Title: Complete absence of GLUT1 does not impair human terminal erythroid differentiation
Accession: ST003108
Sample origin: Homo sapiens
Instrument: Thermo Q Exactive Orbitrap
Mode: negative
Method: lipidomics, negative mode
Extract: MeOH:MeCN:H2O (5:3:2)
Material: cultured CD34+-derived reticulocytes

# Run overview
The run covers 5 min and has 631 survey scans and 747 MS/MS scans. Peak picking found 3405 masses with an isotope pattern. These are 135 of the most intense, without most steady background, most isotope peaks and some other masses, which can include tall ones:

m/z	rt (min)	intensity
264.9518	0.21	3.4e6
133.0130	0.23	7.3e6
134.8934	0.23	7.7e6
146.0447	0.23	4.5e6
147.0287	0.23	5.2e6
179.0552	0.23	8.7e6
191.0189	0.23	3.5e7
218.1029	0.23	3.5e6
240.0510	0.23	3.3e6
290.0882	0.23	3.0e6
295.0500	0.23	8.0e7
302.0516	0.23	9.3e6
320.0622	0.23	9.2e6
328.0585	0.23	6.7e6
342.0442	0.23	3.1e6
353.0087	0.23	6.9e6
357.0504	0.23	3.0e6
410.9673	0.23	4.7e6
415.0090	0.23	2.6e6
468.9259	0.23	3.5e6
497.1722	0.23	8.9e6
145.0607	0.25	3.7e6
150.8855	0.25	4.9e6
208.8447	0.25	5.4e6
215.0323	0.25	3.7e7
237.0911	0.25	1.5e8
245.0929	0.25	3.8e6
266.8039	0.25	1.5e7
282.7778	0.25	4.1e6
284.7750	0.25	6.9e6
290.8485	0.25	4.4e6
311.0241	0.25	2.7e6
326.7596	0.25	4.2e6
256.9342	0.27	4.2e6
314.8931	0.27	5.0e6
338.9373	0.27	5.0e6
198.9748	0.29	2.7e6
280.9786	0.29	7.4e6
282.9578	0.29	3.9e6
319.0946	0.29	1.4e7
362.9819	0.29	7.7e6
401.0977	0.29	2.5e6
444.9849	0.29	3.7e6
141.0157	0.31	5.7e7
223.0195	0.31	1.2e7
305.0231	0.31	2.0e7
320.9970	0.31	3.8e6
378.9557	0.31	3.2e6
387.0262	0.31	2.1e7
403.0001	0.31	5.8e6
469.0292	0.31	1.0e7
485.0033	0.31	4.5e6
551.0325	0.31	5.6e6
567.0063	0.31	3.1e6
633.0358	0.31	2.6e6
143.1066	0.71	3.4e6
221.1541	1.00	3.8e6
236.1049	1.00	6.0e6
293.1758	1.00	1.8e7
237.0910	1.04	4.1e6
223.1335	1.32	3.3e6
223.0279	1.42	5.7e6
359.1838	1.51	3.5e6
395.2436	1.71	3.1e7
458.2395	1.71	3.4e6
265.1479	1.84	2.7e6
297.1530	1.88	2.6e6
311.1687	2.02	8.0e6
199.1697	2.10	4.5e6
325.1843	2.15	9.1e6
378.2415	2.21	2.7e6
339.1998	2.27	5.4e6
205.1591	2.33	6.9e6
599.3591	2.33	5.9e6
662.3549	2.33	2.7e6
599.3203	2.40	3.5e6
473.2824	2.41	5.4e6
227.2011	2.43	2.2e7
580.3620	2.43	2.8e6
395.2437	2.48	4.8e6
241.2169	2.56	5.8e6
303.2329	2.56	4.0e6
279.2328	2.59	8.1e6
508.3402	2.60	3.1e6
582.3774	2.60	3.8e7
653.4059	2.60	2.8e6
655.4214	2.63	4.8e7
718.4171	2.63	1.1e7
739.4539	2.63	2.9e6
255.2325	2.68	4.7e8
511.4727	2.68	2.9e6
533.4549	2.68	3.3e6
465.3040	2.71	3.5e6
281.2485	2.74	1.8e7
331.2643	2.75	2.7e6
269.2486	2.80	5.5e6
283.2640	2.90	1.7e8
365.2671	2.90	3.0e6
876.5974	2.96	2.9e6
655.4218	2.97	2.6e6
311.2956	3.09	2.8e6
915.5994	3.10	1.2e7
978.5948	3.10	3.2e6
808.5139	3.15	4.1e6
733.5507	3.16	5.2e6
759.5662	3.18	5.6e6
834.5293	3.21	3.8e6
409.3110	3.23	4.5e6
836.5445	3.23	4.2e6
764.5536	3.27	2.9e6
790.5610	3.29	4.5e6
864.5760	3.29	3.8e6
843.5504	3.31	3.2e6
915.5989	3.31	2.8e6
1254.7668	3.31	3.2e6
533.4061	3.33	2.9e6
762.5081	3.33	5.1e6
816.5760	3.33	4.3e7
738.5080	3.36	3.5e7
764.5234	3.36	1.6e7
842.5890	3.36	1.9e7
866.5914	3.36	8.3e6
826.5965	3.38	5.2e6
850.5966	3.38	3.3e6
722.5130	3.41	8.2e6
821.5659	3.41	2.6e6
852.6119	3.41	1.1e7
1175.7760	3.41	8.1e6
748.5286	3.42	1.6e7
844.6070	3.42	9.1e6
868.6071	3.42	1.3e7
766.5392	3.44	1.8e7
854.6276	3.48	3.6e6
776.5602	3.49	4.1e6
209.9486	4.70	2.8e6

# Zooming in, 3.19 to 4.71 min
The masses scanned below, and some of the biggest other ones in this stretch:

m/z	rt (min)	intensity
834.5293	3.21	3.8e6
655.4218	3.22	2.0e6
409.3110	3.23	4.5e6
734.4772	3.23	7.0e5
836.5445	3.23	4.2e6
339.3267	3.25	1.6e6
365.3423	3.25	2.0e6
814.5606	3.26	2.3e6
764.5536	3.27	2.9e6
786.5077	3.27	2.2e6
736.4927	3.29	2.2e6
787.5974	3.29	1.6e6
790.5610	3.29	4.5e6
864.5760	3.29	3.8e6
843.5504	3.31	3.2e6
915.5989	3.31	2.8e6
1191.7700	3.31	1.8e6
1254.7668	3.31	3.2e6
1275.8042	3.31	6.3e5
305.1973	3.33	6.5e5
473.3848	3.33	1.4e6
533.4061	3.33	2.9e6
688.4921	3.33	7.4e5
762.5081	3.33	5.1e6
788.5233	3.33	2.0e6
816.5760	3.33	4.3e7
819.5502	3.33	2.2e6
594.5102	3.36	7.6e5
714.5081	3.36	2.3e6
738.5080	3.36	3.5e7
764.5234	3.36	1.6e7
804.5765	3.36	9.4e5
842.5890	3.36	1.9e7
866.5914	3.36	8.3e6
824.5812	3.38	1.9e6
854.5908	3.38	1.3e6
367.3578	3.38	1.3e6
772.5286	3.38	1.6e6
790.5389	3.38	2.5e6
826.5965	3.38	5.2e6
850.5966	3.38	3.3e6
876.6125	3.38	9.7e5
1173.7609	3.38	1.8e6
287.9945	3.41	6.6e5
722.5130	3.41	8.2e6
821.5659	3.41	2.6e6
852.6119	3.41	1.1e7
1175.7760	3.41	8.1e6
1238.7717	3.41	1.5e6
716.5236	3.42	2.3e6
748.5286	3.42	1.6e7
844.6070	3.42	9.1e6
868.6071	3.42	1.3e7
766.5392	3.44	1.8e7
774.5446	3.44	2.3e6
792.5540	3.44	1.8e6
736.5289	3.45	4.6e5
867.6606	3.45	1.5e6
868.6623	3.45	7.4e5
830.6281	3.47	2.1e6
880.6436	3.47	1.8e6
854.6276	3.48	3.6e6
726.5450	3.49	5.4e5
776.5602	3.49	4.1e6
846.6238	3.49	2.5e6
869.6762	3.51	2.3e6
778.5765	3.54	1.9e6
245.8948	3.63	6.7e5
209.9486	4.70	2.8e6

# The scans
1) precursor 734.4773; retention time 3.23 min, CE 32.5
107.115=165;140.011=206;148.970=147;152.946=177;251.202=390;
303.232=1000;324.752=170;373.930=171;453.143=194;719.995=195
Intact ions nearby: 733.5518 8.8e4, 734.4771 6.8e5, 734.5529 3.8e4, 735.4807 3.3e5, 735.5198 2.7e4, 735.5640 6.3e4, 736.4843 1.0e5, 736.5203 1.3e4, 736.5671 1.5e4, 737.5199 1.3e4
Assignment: Tentatively the lipid PE 36:6 (C41H70NO8P, [M-H]-).

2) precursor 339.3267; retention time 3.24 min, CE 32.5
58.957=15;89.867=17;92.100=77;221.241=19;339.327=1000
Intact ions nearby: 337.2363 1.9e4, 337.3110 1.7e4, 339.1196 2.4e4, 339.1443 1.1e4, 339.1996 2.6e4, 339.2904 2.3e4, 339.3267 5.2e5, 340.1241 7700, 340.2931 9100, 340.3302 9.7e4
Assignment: Ion formula C22H43O2-; adduct and structure open.

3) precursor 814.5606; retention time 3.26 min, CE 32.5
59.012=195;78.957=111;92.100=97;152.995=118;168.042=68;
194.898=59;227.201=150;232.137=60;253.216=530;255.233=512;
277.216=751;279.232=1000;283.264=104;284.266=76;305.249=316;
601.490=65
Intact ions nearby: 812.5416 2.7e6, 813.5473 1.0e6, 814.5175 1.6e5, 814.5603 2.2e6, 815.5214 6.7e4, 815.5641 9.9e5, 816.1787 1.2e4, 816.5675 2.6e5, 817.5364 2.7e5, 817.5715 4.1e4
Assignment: Probably PC 34:3, C42H78NO8P, as [M+CH3COO]-.
Peak formulas, by exact mass: 283.264 C18H35O2-; 279.232 C18H31O2-; 277.216 C18H29O2-; 255.233 C16H31O2-; 253.216 C16H29O2-; 227.201 C14H27O2-; 168.042 C4H11NO4P-; 152.995 C3H6O5P-

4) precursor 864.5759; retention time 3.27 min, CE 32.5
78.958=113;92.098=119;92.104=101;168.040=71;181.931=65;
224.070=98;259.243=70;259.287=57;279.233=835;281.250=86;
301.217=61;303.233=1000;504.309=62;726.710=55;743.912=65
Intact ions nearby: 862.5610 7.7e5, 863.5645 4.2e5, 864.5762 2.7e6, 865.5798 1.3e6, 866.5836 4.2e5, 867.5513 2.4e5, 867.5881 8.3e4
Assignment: Ion formula C48H83NO10P-; adduct and structure open.

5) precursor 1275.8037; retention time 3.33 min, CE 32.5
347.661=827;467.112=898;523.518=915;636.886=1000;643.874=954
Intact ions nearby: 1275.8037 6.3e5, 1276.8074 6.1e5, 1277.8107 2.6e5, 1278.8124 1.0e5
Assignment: Best ion formula, uncertain: C67H121O18P2-. Much of the strong signal is not assigned to this ion.

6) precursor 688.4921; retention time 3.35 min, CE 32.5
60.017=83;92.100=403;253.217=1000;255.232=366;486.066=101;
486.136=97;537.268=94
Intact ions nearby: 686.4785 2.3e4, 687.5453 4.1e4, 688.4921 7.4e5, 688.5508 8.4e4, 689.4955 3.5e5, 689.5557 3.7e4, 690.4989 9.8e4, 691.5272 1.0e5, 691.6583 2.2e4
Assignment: Ion formula C37H71NO8P-; adduct and structure open.

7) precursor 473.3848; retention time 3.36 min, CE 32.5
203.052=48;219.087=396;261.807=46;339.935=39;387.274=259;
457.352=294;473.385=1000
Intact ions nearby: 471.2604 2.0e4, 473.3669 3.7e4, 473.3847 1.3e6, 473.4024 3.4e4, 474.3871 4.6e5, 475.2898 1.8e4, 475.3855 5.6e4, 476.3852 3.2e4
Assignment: Ranked ion formulas (unconfirmed): C28H57OS2- 0.09. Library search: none.

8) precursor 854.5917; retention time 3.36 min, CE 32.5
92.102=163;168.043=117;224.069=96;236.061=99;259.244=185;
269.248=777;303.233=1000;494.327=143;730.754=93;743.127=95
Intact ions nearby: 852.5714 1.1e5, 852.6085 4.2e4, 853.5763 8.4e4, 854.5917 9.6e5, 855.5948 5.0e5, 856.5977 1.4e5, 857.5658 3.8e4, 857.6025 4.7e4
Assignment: Ion formula C47H85NO10P-; adduct and structure open.

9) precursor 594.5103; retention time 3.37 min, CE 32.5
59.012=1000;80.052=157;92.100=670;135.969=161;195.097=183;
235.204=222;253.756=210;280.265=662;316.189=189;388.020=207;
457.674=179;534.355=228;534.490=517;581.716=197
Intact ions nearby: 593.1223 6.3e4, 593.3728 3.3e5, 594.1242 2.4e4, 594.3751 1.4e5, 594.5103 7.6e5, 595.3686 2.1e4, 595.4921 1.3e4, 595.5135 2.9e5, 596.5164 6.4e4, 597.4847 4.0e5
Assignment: Best ion formula, uncertain: C36H68NO5-. Much of the strong signal is not assigned to this ion.

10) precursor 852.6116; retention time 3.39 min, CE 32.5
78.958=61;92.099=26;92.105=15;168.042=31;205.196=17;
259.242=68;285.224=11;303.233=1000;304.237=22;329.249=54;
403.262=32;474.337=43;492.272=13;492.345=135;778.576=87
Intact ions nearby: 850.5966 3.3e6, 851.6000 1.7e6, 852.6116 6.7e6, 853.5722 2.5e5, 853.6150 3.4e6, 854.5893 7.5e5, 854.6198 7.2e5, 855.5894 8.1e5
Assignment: Ion formula C48H87NO9P-; adduct and structure open.

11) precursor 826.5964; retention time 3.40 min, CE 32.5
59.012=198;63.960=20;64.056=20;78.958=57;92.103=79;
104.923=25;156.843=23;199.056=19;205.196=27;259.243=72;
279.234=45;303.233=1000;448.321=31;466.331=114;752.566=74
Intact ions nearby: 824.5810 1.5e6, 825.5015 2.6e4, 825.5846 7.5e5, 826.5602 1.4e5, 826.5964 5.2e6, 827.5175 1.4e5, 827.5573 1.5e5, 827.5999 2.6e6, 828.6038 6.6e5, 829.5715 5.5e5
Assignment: Best ion formula, uncertain: C46H85NO9P-. This spectrum alone may not be enough to confirm it.

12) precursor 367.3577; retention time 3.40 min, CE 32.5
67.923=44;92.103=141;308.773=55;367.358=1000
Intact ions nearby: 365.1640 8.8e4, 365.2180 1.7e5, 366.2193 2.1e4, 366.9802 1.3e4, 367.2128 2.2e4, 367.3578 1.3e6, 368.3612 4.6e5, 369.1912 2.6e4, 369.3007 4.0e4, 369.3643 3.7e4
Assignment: Best ion formula, uncertain: C24H47O2-.

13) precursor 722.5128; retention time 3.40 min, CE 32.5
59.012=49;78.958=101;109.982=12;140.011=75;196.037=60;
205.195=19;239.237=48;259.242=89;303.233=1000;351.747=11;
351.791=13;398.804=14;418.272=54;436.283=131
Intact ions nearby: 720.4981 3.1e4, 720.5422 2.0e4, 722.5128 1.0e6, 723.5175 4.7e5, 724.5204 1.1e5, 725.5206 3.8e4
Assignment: Ion formula C41H73NO7P-; adduct and structure open.

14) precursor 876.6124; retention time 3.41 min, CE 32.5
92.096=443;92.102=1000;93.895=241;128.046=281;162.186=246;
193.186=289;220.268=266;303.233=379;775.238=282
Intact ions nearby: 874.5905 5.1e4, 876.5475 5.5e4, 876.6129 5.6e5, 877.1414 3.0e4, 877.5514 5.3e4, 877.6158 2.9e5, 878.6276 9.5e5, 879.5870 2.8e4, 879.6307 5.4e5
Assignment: Best ion formula, uncertain: C50H87NO9P-. This scan alone may not settle the call. Much of the strong signal is not assigned to this ion.

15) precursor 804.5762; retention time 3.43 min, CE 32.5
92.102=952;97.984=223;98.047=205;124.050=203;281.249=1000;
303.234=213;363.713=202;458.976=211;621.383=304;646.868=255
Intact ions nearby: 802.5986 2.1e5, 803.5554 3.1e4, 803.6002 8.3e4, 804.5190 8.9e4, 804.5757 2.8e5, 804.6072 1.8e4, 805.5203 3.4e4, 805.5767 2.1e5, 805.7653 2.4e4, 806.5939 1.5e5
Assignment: Ion formula C43H83NO10P-; adduct and structure open. Much of the strong signal is not assigned to this ion.

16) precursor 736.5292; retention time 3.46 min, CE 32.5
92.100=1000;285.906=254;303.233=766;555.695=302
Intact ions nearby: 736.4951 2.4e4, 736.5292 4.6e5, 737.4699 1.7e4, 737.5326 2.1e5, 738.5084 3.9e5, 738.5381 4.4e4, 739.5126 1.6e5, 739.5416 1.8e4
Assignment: Best ion formula, uncertain: C42H75NO7P-. This scan alone may not settle the call. Much of the strong signal is not assigned to this ion.

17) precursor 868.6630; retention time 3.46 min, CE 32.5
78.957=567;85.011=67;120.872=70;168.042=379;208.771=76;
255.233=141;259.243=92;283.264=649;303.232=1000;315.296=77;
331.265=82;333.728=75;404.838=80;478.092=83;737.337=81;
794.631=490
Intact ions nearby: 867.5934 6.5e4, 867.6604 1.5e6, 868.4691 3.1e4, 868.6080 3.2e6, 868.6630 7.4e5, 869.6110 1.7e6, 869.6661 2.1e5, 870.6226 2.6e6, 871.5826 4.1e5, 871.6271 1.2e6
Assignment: Ion formula C49H92N2O8P-; adduct and structure open. What was isolated is the M+1 isotope of that ion. The spectrum may be mixed.

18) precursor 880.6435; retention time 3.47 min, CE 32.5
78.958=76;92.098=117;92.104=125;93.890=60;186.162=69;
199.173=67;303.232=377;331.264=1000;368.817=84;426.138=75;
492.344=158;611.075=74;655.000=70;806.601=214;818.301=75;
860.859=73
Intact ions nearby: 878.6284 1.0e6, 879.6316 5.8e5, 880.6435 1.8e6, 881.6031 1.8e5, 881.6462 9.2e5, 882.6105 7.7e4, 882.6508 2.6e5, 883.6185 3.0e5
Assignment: Ion formula C50H91NO9P-; adduct and structure open.

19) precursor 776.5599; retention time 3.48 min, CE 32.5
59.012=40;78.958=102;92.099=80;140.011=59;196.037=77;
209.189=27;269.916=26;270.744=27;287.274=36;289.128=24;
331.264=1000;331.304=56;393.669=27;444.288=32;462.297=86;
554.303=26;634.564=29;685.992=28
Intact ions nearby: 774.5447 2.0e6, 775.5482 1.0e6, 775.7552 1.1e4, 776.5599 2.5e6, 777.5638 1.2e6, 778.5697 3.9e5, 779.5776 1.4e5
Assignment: Ion formula C45H79NO7P-; adduct and structure open.

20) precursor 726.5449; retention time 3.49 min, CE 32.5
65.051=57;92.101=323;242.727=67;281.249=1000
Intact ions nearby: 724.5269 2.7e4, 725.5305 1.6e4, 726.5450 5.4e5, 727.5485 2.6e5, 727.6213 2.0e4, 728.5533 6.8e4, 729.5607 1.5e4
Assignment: Best ion formula, uncertain: C41H77NO7P-.

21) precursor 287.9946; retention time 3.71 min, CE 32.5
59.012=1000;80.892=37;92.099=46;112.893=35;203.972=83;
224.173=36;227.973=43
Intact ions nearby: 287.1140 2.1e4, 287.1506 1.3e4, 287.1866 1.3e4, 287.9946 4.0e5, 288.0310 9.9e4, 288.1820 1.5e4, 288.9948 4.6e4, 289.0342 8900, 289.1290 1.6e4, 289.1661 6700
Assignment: Ranked ion formulas (unconfirmed): C10H8Cl2N3O3- 0.17. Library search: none.

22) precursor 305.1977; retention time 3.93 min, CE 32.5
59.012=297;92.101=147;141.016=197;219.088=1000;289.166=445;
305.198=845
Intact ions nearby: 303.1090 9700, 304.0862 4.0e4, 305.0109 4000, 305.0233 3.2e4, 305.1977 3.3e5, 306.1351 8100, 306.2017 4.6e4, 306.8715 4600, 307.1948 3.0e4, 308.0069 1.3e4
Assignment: Ranked ion formulas (unconfirmed): C16H25N4O2- 0.22. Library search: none.

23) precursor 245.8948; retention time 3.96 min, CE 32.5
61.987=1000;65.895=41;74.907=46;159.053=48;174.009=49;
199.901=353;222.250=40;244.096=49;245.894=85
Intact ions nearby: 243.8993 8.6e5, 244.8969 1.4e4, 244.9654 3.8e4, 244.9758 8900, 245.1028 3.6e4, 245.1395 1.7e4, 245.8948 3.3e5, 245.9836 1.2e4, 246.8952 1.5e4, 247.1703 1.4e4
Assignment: Likely inorganic or metal-containing ion.

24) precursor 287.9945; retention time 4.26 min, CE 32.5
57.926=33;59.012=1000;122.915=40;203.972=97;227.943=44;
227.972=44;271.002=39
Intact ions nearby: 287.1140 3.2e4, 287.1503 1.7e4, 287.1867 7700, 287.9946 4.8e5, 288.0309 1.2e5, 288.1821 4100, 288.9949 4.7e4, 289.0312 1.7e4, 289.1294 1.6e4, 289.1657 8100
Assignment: Ranked ion formulas (unconfirmed): C8H8N3O5P2- 0.49. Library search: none.

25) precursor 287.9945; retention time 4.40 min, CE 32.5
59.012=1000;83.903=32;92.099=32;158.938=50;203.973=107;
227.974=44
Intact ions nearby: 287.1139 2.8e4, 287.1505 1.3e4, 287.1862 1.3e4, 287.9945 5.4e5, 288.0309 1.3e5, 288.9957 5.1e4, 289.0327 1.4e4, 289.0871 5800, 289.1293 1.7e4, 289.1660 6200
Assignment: Ranked ion formulas (unconfirmed): C8H8N3O5P2- 0.43. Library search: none.

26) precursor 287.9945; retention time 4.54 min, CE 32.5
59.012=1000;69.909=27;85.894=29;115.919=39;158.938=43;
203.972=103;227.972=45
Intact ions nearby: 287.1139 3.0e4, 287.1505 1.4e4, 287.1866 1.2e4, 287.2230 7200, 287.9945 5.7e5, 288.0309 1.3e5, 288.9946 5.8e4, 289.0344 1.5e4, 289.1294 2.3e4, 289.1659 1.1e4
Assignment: Ranked ion formulas (unconfirmed): C10H8Cl2N3O3- 0.25; C8H8N3O5P2- 0.13. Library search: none.

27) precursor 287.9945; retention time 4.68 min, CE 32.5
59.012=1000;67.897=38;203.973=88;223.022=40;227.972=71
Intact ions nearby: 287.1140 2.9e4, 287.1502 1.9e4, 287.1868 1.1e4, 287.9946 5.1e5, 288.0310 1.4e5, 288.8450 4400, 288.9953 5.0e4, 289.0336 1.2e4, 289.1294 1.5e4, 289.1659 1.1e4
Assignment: Ranked ion formulas (unconfirmed): C8H8N3O5P2- 0.48. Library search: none.

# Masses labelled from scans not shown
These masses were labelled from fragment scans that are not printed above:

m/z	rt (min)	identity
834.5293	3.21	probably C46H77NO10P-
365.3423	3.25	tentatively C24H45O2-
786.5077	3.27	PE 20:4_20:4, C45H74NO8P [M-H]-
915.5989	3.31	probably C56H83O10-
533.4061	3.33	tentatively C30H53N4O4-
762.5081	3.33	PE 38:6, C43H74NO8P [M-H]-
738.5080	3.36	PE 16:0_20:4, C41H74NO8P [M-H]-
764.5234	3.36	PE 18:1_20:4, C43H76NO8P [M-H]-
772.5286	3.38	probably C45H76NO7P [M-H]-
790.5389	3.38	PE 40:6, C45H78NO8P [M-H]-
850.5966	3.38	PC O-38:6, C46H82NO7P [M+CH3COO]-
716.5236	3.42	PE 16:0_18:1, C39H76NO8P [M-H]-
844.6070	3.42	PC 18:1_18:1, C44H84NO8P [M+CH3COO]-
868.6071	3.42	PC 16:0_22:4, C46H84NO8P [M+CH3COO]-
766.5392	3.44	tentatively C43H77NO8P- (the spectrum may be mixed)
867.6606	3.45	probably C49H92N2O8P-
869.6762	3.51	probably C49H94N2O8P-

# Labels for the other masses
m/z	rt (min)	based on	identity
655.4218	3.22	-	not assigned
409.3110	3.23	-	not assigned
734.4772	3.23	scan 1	tentatively PE 36:6, C41H70NO8P [M-H]-
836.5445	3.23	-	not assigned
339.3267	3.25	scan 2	probably C22H43O2-
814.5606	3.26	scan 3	likely PC 34:3, C42H78NO8P [M+CH3COO]-
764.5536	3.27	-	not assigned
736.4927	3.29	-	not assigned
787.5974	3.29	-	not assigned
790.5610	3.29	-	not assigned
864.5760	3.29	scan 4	probably C48H83NO10P-
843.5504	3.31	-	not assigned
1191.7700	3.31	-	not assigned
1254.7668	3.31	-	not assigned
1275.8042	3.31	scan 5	tentatively C67H121O18P2- (the spectrum may be mixed)
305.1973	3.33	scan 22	not assigned
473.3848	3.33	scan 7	not assigned
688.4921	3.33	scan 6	probably C37H71NO8P-
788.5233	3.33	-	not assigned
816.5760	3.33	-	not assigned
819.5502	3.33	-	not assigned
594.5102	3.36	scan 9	tentatively C36H68NO5- (the spectrum may be mixed)
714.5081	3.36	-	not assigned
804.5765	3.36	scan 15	probably C43H83NO10P- (the spectrum may be mixed)
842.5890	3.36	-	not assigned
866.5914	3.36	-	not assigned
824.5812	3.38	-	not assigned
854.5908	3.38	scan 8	probably C47H85NO10P-
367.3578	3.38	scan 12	tentatively C24H47O2-
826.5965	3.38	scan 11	tentatively C46H85NO9P-
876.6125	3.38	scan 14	tentatively C50H87NO9P- (the spectrum may be mixed)
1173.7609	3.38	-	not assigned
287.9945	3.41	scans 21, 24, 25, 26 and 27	not assigned
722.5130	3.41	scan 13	probably C41H73NO7P-
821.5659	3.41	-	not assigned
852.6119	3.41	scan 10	probably C48H87NO9P-
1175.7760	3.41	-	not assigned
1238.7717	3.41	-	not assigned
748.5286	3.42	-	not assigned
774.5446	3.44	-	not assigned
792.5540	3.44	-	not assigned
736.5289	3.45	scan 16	tentatively C42H75NO7P- (the spectrum may be mixed)
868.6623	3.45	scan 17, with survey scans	probably an isotope peak of 867.6606
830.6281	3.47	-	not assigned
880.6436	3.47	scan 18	probably C50H91NO9P-
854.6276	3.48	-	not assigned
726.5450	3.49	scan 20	tentatively C41H77NO7P-
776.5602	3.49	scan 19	probably C45H79NO7P-
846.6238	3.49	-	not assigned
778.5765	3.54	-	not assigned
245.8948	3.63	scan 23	probably an inorganic or metal-containing ion
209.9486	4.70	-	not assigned